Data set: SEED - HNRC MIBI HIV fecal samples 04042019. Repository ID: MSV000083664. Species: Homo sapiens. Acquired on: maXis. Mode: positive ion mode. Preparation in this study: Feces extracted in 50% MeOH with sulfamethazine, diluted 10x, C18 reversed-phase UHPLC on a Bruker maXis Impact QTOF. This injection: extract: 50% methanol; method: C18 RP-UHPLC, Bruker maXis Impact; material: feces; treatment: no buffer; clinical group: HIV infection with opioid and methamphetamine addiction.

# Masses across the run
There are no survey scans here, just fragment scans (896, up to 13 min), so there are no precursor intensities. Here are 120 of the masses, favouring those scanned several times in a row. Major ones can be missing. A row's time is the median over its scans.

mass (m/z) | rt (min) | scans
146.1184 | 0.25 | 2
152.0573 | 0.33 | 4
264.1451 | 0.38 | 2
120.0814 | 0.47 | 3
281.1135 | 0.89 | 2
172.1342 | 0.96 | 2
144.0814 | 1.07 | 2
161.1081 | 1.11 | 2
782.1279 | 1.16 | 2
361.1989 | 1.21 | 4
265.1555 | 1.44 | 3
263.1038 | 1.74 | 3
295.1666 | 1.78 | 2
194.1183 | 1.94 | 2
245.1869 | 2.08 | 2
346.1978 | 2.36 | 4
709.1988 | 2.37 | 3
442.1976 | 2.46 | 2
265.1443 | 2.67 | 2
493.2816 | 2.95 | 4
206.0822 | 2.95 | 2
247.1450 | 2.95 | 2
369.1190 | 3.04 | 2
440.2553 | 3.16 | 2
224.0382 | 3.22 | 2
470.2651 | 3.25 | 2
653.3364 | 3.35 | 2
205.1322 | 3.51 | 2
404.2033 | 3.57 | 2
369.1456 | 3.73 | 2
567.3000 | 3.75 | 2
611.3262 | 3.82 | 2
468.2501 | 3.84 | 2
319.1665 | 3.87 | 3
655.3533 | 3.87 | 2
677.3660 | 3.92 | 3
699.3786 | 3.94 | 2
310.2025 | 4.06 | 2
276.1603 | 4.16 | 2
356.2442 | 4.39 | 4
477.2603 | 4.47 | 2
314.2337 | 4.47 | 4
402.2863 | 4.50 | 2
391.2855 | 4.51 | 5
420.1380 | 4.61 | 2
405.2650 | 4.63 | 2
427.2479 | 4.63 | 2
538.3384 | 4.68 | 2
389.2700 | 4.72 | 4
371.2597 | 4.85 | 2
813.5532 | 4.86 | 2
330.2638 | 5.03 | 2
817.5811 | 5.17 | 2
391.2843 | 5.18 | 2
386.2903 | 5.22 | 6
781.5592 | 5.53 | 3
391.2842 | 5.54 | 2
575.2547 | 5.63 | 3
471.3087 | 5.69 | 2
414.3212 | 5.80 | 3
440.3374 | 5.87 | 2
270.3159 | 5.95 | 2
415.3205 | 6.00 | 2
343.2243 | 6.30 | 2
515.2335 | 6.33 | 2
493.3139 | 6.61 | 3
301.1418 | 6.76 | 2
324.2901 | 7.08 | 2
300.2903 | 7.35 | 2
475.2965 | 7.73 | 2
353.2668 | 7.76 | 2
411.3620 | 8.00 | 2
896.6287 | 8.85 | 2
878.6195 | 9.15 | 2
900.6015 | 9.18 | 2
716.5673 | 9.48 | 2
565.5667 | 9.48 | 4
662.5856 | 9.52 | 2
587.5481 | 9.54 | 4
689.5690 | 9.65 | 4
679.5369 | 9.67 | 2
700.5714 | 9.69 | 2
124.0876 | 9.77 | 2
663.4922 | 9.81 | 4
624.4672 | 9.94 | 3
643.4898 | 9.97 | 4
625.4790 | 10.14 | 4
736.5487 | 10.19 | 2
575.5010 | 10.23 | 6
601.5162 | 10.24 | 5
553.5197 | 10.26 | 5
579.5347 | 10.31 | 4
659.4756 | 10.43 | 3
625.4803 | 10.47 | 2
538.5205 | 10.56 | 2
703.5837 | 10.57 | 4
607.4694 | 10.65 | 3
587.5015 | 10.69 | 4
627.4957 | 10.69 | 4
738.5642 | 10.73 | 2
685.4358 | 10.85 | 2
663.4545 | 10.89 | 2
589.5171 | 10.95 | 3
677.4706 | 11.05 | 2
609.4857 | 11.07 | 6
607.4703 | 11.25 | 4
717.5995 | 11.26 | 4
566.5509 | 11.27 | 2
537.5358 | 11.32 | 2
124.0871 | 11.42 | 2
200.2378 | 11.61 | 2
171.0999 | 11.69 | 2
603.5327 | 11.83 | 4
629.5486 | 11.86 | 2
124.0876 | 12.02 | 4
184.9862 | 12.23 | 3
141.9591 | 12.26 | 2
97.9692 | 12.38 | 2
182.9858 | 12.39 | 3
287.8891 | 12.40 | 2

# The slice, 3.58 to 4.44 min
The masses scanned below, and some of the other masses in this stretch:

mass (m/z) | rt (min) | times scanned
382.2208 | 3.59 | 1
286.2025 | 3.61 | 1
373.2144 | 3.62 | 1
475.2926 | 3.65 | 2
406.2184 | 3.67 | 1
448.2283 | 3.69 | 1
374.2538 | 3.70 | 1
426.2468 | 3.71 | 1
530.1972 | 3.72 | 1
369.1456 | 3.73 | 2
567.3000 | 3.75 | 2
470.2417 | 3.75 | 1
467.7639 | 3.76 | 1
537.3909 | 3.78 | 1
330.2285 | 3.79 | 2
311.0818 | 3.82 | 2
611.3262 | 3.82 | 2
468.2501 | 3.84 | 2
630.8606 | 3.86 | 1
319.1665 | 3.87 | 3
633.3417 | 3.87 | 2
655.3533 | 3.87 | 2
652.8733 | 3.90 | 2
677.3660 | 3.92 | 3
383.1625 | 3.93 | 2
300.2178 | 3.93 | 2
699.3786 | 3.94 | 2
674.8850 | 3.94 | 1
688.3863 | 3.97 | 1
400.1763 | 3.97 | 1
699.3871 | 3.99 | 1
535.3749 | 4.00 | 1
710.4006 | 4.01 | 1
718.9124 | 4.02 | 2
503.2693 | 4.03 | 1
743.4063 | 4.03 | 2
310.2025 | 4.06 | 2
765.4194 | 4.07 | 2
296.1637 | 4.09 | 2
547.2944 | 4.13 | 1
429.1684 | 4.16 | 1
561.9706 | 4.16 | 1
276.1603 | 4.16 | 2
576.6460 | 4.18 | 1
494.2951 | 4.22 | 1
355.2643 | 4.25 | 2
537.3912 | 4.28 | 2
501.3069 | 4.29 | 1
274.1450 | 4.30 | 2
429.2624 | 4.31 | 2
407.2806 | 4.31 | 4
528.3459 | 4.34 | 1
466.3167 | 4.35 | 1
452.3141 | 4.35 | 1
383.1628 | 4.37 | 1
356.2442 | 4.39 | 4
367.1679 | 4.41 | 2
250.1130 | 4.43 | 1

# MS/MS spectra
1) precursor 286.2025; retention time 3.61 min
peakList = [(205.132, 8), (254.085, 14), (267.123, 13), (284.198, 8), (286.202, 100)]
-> The ion is C15H28NO4+. A better scan would help confirm this.

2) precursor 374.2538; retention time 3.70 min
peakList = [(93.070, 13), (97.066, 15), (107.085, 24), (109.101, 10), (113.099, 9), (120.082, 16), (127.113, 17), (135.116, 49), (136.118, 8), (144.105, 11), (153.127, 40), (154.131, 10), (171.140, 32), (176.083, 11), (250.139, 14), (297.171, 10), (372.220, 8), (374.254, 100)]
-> C19H36NO6+; most likely C19H35NO6 as [M+H]+. No structure assigned.
Fragment ions: m/z 374.254 precursor; m/z 297.171 C16H25O5+; m/z 171.140 C10H19O2+; m/z 153.127 C10H17O+; m/z 135.116 C10H15+; m/z 127.113 C8H15O+; m/z 120.082 C8H10N+; m/z 109.101 C8H13+; m/z 107.085 C8H11+; m/z 97.066 C6H9O+; m/z 93.070 C7H9+
Ranked candidates for C19H35NO6 [M+H]+: CCCCCC(O)C1CCC(CC(=O)OC(CC(=O)[O-])C[N+](C)(C)C)O1 (in silico): 0.12; other: 0.88

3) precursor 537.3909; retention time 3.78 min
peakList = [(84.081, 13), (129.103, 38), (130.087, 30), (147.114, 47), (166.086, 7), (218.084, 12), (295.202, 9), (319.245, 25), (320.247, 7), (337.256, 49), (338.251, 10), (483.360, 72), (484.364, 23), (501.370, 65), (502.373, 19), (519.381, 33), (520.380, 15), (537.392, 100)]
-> Level 3: C30H52N2O6 | [M+H]+ | Lys-CA or isomer | CC(CCC(=O)NC(CCCCN)C(=O)O)C1CCC2C3C(O)CC4CC(O)CCC4(C)C3CC(O)C12C.
Fragment ions: m/z 537.392 precursor; m/z 519.381 C30H51N2O5+; m/z 501.370 C30H49N2O4+; m/z 483.360 C30H47N2O3+; m/z 295.202 C16H27N2O3+; m/z 147.114 C6H15N2O2+; m/z 130.087 C6H12NO2+; m/z 129.103 C6H13N2O+; m/z 84.081 C5H10N+

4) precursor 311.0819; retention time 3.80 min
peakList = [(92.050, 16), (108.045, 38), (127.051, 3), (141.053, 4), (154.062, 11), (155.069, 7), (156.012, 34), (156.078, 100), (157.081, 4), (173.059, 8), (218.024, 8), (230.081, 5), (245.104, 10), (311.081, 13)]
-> The ion is C12H15N4O4S+. Likely class: Benzene and substituted derivatives.
Fragment ions: m/z 311.081 precursor; m/z 245.104 C12H13N4O2+; m/z 218.024 C6H8N3O4S+; m/z 156.078 C6H10N3O2+; m/z 156.012 C6H6NO2S+; m/z 154.062 C6H8N3O2+; m/z 108.045 C6H6NO+; m/z 92.050 C6H6N+

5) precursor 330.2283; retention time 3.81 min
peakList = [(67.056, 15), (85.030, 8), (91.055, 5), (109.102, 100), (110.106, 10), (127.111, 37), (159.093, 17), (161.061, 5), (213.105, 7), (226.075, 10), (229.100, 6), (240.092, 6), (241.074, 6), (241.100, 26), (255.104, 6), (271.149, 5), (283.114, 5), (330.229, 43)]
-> The ion is C17H32NO5+. A better scan would help confirm this.
Fragment ions: m/z 330.229 precursor; m/z 161.061 C10H9O2+; m/z 127.111 C8H15O+; m/z 109.102 C8H13+; m/z 91.055 C7H7+; m/z 85.030 C4H5O2+; m/z 67.056 C5H7+

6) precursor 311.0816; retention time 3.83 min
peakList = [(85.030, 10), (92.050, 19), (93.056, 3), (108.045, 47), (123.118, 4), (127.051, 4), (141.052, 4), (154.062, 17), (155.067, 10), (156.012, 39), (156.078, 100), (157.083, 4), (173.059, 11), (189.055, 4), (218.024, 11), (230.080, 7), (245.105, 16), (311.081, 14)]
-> Level 2: Sulfadimethoxine | C12H14N4O4S | [M+H]+ | COc1cc(NS(=O)(=O)c2ccc(N)cc2)nc(OC)n1 Could also be Sulfadoxine (COc1ncnc(NS(=O)(=O)c2ccc(N)cc2)c1OC). Class: Benzenoids / Benzene and substituted derivatives.
Fragment ions: m/z 311.081 precursor; m/z 245.105 C12H13N4O2+; m/z 218.024 C6H8N3O4S+; m/z 156.078 C6H10N3O2+; m/z 156.012 C6H6NO2S+; m/z 154.062 C6H8N3O2+; m/z 127.051 C5H7N2O2+; m/z 108.045 C6H6NO+; m/z 92.050 C6H6N+

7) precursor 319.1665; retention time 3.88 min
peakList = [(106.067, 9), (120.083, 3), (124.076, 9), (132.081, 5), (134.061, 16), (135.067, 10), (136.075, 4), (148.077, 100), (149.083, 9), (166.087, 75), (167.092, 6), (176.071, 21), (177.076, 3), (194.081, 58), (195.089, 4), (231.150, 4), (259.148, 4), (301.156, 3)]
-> The ion is C17H23N2O4+.
Fragment ions: m/z 194.081 C10H12NO3+; m/z 176.071 C10H10NO2+; m/z 166.087 C9H12NO2+; m/z 148.077 C9H10NO+; m/z 135.067 C5H11O4+; m/z 134.061 C8H8NO+; m/z 132.081 C9H10N+; m/z 124.076 C7H10NO+; m/z 106.067 C7H8N+

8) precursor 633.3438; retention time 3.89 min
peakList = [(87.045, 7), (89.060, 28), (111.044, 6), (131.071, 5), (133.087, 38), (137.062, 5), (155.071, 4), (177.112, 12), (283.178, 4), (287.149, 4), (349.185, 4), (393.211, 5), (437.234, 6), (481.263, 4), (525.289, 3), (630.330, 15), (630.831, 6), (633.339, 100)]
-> Low-mass fragments fit 89.060 C4H9O2+, 87.045 C4H7O2+. Possible markers: 89.060 (polyethylene glycol unit). Formula: undetermined. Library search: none.

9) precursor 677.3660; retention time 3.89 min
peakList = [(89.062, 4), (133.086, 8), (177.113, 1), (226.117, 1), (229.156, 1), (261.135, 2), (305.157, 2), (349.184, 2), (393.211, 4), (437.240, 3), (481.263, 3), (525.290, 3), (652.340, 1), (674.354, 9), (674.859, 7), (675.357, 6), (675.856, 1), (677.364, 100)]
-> Low-mass fragments fit 89.062 C4H9O2+. Possible markers: 89.062 (polyethylene glycol unit). Formula: undetermined. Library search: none.

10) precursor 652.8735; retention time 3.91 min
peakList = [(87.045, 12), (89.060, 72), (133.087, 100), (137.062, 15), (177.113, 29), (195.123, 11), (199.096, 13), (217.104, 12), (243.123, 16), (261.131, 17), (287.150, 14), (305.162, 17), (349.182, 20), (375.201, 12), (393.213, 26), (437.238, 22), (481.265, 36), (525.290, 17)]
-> Low-mass fragments fit 89.060 C4H9O2+, 87.045 C4H7O2+. Possible markers: 89.060 (polyethylene glycol unit). Formula: undetermined. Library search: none.

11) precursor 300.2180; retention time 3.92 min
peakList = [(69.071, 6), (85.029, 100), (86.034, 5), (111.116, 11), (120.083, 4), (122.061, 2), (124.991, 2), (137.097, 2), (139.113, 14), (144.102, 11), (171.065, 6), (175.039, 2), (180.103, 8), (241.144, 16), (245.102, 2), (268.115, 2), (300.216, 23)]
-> Fragments are those of a acylcarnitine. Mass fits CAR 9:1, C16H29NO4, as [M+H]+.
Fragment ions: m/z 300.216 precursor; m/z 241.144 C13H21O4+; m/z 171.065 C8H11O4+; m/z 144.102 C7H14NO2+; m/z 139.113 C9H15O+; m/z 120.083 C8H10N+; m/z 111.116 C8H15+; m/z 85.029 C4H5O2+; m/z 69.071 C5H9+

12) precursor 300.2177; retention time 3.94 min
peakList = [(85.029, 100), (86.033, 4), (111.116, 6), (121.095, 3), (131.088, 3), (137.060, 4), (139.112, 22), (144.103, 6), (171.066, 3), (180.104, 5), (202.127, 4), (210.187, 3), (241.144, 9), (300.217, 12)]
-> Level 3: CAR 9:1 | C16H29NO4 | [M+H]+.
Fragment ions: m/z 300.217 precursor; m/z 241.144 C13H21O4+; m/z 144.103 C7H14NO2+; m/z 139.112 C9H15O+; m/z 111.116 C8H15+; m/z 85.029 C4H5O2+

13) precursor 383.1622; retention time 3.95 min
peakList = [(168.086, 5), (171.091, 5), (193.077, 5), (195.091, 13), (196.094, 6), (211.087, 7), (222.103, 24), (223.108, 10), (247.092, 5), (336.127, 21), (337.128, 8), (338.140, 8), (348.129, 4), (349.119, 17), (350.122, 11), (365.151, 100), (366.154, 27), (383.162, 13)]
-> Likely Cc1cc(C=CC#N)cc(CO)c1Nc1ccnc(Nc2ccc(C#N)cc2)n1 (C22H18N6O, [M+H]+).
Fragment ions: m/z 383.162 precursor; m/z 365.151 C22H17N6+; m/z 349.119 C21H13N6+; m/z 338.140 C21H16N5+; m/z 336.127 C21H14N5+; m/z 222.103 C14H12N3+; m/z 211.087 C13H11N2O+; m/z 195.091 C13H11N2+; m/z 193.077 C13H9N2+; m/z 171.091 C11H11N2+
Ranked candidates for C22H18N6O [M+H]+: Cc1cc(C=CC#N)cc(CO)c1Nc1ccnc(Nc2ccc(C#N)cc2)n1: 0.76; other: 0.24

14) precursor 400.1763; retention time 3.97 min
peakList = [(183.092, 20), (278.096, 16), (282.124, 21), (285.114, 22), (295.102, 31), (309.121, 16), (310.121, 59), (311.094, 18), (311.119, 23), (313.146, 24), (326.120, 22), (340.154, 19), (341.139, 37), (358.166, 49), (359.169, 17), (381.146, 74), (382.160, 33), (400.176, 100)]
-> The ion is C22H26NO6+. Likely class: Tropones.
Fragment ions: m/z 400.176 precursor; m/z 358.166 C20H24NO5+; m/z 341.139 C20H21O5+; m/z 340.154 C20H22NO4+; m/z 313.146 C19H21O4+; m/z 311.094 C18H15O5+; m/z 285.114 C17H17O4+

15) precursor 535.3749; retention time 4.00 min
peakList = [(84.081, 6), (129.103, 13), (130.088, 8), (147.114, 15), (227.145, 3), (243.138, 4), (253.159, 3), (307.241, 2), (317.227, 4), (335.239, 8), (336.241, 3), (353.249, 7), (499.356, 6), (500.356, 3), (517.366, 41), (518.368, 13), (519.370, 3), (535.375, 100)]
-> The ion is C30H51N2O6+. Likely class: Steroids and steroid derivatives.
Fragment ions: m/z 535.375 precursor; m/z 517.366 C30H49N2O5+; m/z 499.356 C30H47N2O4+; m/z 317.227 C19H29N2O2+; m/z 307.241 C18H31N2O2+; m/z 253.159 C18H21O+; m/z 243.138 C16H19O2+; m/z 227.145 C16H19O+; m/z 147.114 C6H15N2O2+; m/z 130.088 C6H12NO2+; m/z 129.103 C6H13N2O+; m/z 84.081 C5H10N+

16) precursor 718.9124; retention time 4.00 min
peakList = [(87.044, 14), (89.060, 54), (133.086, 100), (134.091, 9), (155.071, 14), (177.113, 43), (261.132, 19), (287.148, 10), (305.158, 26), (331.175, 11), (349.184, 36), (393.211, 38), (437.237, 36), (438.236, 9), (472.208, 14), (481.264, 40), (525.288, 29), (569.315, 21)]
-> Low-mass fragments fit 89.060 C4H9O2+, 87.044 C4H7O2+. Possible markers: 89.060 (polyethylene glycol unit). Formula: undetermined. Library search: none.

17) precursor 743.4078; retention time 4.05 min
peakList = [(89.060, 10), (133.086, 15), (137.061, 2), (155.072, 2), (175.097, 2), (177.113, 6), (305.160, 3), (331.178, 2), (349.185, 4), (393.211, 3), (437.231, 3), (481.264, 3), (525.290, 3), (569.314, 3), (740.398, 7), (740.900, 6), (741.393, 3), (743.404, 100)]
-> Low-mass fragments fit 89.060 C4H9O2+. Possible markers: 89.060 (polyethylene glycol unit). Formula: undetermined. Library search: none.

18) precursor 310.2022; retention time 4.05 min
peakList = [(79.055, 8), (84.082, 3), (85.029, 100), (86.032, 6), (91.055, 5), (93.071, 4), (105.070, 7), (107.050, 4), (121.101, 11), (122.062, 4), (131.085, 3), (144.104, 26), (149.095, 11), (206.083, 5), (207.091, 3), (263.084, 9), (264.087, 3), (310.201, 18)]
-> A weak lead: CAR 10:3, C17H27NO4, [M+H]+.
Fragment ions: m/z 310.201 precursor; m/z 149.095 C10H13O+; m/z 144.104 C7H14NO2+; m/z 121.101 C9H13+; m/z 105.070 C8H9+; m/z 93.071 C7H9+; m/z 91.055 C7H7+; m/z 85.029 C4H5O2+; m/z 79.055 C6H7+

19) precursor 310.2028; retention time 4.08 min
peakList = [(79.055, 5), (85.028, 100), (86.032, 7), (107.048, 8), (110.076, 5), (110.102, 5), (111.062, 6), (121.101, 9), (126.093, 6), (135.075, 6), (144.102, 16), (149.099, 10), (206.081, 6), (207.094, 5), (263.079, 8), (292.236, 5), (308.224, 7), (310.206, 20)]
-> Tentative composition C17H28NO4+. Likely class: Fatty Acyls.
Fragment ions: m/z 310.206 precursor; m/z 144.102 C7H14NO2+; m/z 126.093 C7H12NO+; m/z 121.101 C9H13+; m/z 107.048 C7H7O+; m/z 85.028 C4H5O2+; m/z 79.055 C6H7+

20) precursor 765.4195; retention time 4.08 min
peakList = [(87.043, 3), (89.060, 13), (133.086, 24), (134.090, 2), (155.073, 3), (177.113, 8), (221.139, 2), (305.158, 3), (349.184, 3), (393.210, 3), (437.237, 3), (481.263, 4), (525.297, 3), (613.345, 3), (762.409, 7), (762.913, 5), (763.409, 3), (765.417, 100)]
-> Low-mass fragments fit 89.060 C4H9O2+, 87.043 C4H7O2+. Possible markers: 89.060 (polyethylene glycol unit). Formula: undetermined. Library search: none.

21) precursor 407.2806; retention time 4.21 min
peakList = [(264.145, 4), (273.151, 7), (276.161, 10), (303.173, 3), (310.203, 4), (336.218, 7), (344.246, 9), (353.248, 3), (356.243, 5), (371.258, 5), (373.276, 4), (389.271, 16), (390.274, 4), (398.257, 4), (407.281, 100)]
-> Tentative composition C24H39O5+.

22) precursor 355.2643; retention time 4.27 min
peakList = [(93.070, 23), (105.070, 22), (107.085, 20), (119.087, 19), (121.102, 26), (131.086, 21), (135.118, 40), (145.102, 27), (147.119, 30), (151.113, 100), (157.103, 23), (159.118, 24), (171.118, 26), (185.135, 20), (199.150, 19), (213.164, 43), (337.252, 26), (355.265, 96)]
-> The ion is C24H35O2+.
Fragment ions: m/z 355.265 precursor; m/z 337.252 C24H33O+; m/z 213.164 C16H21+; m/z 199.150 C15H19+; m/z 185.135 C14H17+; m/z 171.118 C13H15+; m/z 159.118 C12H15+; m/z 157.103 C12H13+; m/z 151.113 C10H15O+; m/z 147.119 C11H15+; m/z 145.102 C11H13+; m/z 135.118 C10H15+; m/z 131.086 C10H11+; m/z 121.102 C9H13+; m/z 119.087 C9H11+; m/z 107.085 C8H11+; m/z 105.070 C8H9+; m/z 93.070 C7H9+

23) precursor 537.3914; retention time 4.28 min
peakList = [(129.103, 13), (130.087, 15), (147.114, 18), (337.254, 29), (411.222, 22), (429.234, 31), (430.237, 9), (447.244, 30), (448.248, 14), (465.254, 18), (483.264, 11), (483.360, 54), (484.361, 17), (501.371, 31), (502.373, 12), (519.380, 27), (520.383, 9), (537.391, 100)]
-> C30H53N2O6+; most likely C30H52N2O6 as [M+H]+. No structure assigned.

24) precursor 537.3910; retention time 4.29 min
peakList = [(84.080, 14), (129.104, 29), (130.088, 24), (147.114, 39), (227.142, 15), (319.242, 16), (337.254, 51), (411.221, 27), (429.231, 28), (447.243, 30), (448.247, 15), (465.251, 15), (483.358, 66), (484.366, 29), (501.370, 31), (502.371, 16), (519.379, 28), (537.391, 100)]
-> C30H53N2O6+; most likely C30H52N2O6 as [M+H]+. No structure assigned. Likely class: Steroids and steroid derivatives.
Fragment ions: m/z 537.391 precursor; m/z 519.379 C30H51N2O5+; m/z 501.370 C30H49N2O4+; m/z 484.366 C27H50NO6+; m/z 483.358 C30H47N2O3+; m/z 319.242 C19H31N2O2+; m/z 147.114 C6H15N2O2+; m/z 130.088 C6H12NO2+; m/z 129.104 C6H13N2O+; m/z 84.080 C5H10N+

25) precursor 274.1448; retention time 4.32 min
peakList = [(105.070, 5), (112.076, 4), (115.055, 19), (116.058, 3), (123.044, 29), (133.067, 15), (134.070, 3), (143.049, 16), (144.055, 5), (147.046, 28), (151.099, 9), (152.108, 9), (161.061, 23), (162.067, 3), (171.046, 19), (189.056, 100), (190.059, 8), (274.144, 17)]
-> The ion is C16H20NO3+.
Fragment ions: m/z 274.144 precursor; m/z 189.056 C11H9O3+; m/z 171.046 C11H7O2+; m/z 161.061 C10H9O2+; m/z 152.108 C9H14NO+; m/z 147.046 C9H7O2+; m/z 143.049 C10H7O+; m/z 133.067 C9H9O+; m/z 123.044 C7H7O2+; m/z 115.055 C9H7+; m/z 112.076 C6H10NO+; m/z 105.070 C8H9+

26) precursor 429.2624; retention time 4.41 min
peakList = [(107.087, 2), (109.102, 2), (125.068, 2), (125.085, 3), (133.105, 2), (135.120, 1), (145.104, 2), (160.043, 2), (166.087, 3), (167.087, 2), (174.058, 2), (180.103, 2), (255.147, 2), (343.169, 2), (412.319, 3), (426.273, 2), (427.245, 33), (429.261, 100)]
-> The ion is C24H38NaO5+. A better scan would help confirm this.

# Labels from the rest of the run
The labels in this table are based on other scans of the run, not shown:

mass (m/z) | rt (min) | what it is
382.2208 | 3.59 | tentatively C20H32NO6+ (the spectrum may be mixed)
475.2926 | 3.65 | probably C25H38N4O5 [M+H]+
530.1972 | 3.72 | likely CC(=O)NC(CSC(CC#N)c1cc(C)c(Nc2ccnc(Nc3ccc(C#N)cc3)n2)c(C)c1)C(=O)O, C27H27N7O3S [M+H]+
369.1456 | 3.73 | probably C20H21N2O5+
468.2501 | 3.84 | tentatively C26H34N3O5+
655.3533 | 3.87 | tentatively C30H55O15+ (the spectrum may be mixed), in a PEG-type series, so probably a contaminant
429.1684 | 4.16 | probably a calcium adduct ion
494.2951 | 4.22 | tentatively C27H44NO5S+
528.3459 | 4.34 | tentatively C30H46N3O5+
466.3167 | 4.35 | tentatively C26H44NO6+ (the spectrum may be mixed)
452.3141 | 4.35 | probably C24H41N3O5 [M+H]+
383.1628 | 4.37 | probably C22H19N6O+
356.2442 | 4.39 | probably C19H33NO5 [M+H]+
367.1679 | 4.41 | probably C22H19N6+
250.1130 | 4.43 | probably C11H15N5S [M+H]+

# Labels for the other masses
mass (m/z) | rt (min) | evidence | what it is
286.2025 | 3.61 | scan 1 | probably C15H28NO4+
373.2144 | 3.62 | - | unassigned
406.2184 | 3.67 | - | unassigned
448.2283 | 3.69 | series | probably an ethoxylated polymer, one of a series 44.026 Da apart in neutral mass
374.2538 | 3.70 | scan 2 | probably C19H35NO6 [M+H]+
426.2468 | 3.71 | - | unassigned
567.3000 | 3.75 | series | probably an ethoxylated polymer, one of a series 44.026 Da apart in neutral mass
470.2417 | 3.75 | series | probably an ethoxylated polymer, one of a series 44.026 Da apart in neutral mass
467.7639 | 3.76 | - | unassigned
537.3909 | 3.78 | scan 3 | tentatively Lys-CA or an isomer, C30H52N2O6 [M+H]+
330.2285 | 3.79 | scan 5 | probably C17H32NO5+
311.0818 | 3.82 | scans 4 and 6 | putatively Sulfadimethoxine or an isomer, C12H14N4O4S [M+H]+, often an added standard
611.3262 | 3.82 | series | probably an ethoxylated polymer, one of a series 44.026 Da apart in neutral mass
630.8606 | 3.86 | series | probably an ethoxylated polymer, one of a series 44.026 Da apart in neutral mass
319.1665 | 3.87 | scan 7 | C17H23N2O4+
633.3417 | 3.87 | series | probably an ethoxylated polymer, one of a series 44.026 Da apart in neutral mass
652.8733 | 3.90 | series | probably an ethoxylated polymer, one of a series 44.026 Da apart in neutral mass
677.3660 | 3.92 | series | probably an ethoxylated polymer, one of a series 44.026 Da apart in neutral mass
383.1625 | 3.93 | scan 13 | likely Cc1cc(C=CC#N)cc(CO)c1Nc1ccnc(Nc2ccc(C#N)cc2)n1, C22H18N6O [M+H]+
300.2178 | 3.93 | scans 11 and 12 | CAR 9:1, C16H29NO4 [M+H]+
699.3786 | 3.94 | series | probably an ethoxylated polymer, one of a series 44.026 Da apart in neutral mass
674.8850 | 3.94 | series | probably an ethoxylated polymer, one of a series 44.026 Da apart in neutral mass
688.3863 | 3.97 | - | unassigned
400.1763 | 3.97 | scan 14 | C22H26NO6+
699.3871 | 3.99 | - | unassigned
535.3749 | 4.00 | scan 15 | C30H51N2O6+
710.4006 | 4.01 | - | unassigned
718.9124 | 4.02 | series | probably an ethoxylated polymer, one of a series 44.026 Da apart in neutral mass
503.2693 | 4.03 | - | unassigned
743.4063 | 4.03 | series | probably an ethoxylated polymer, one of a series 44.026 Da apart in neutral mass
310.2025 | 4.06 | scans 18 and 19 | tentatively CAR 10:3, C17H27NO4 [M+H]+
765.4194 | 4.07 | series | probably an ethoxylated polymer, one of a series 44.026 Da apart in neutral mass
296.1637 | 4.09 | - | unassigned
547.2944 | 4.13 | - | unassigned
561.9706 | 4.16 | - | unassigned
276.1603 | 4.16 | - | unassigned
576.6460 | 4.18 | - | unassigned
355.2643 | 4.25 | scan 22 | C24H35O2+
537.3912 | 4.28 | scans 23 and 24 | probably C30H52N2O6 [M+H]+
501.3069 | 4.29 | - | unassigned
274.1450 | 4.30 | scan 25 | C16H20NO3+
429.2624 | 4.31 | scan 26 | probably C24H38NaO5+
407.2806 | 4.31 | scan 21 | tentatively C24H39O5+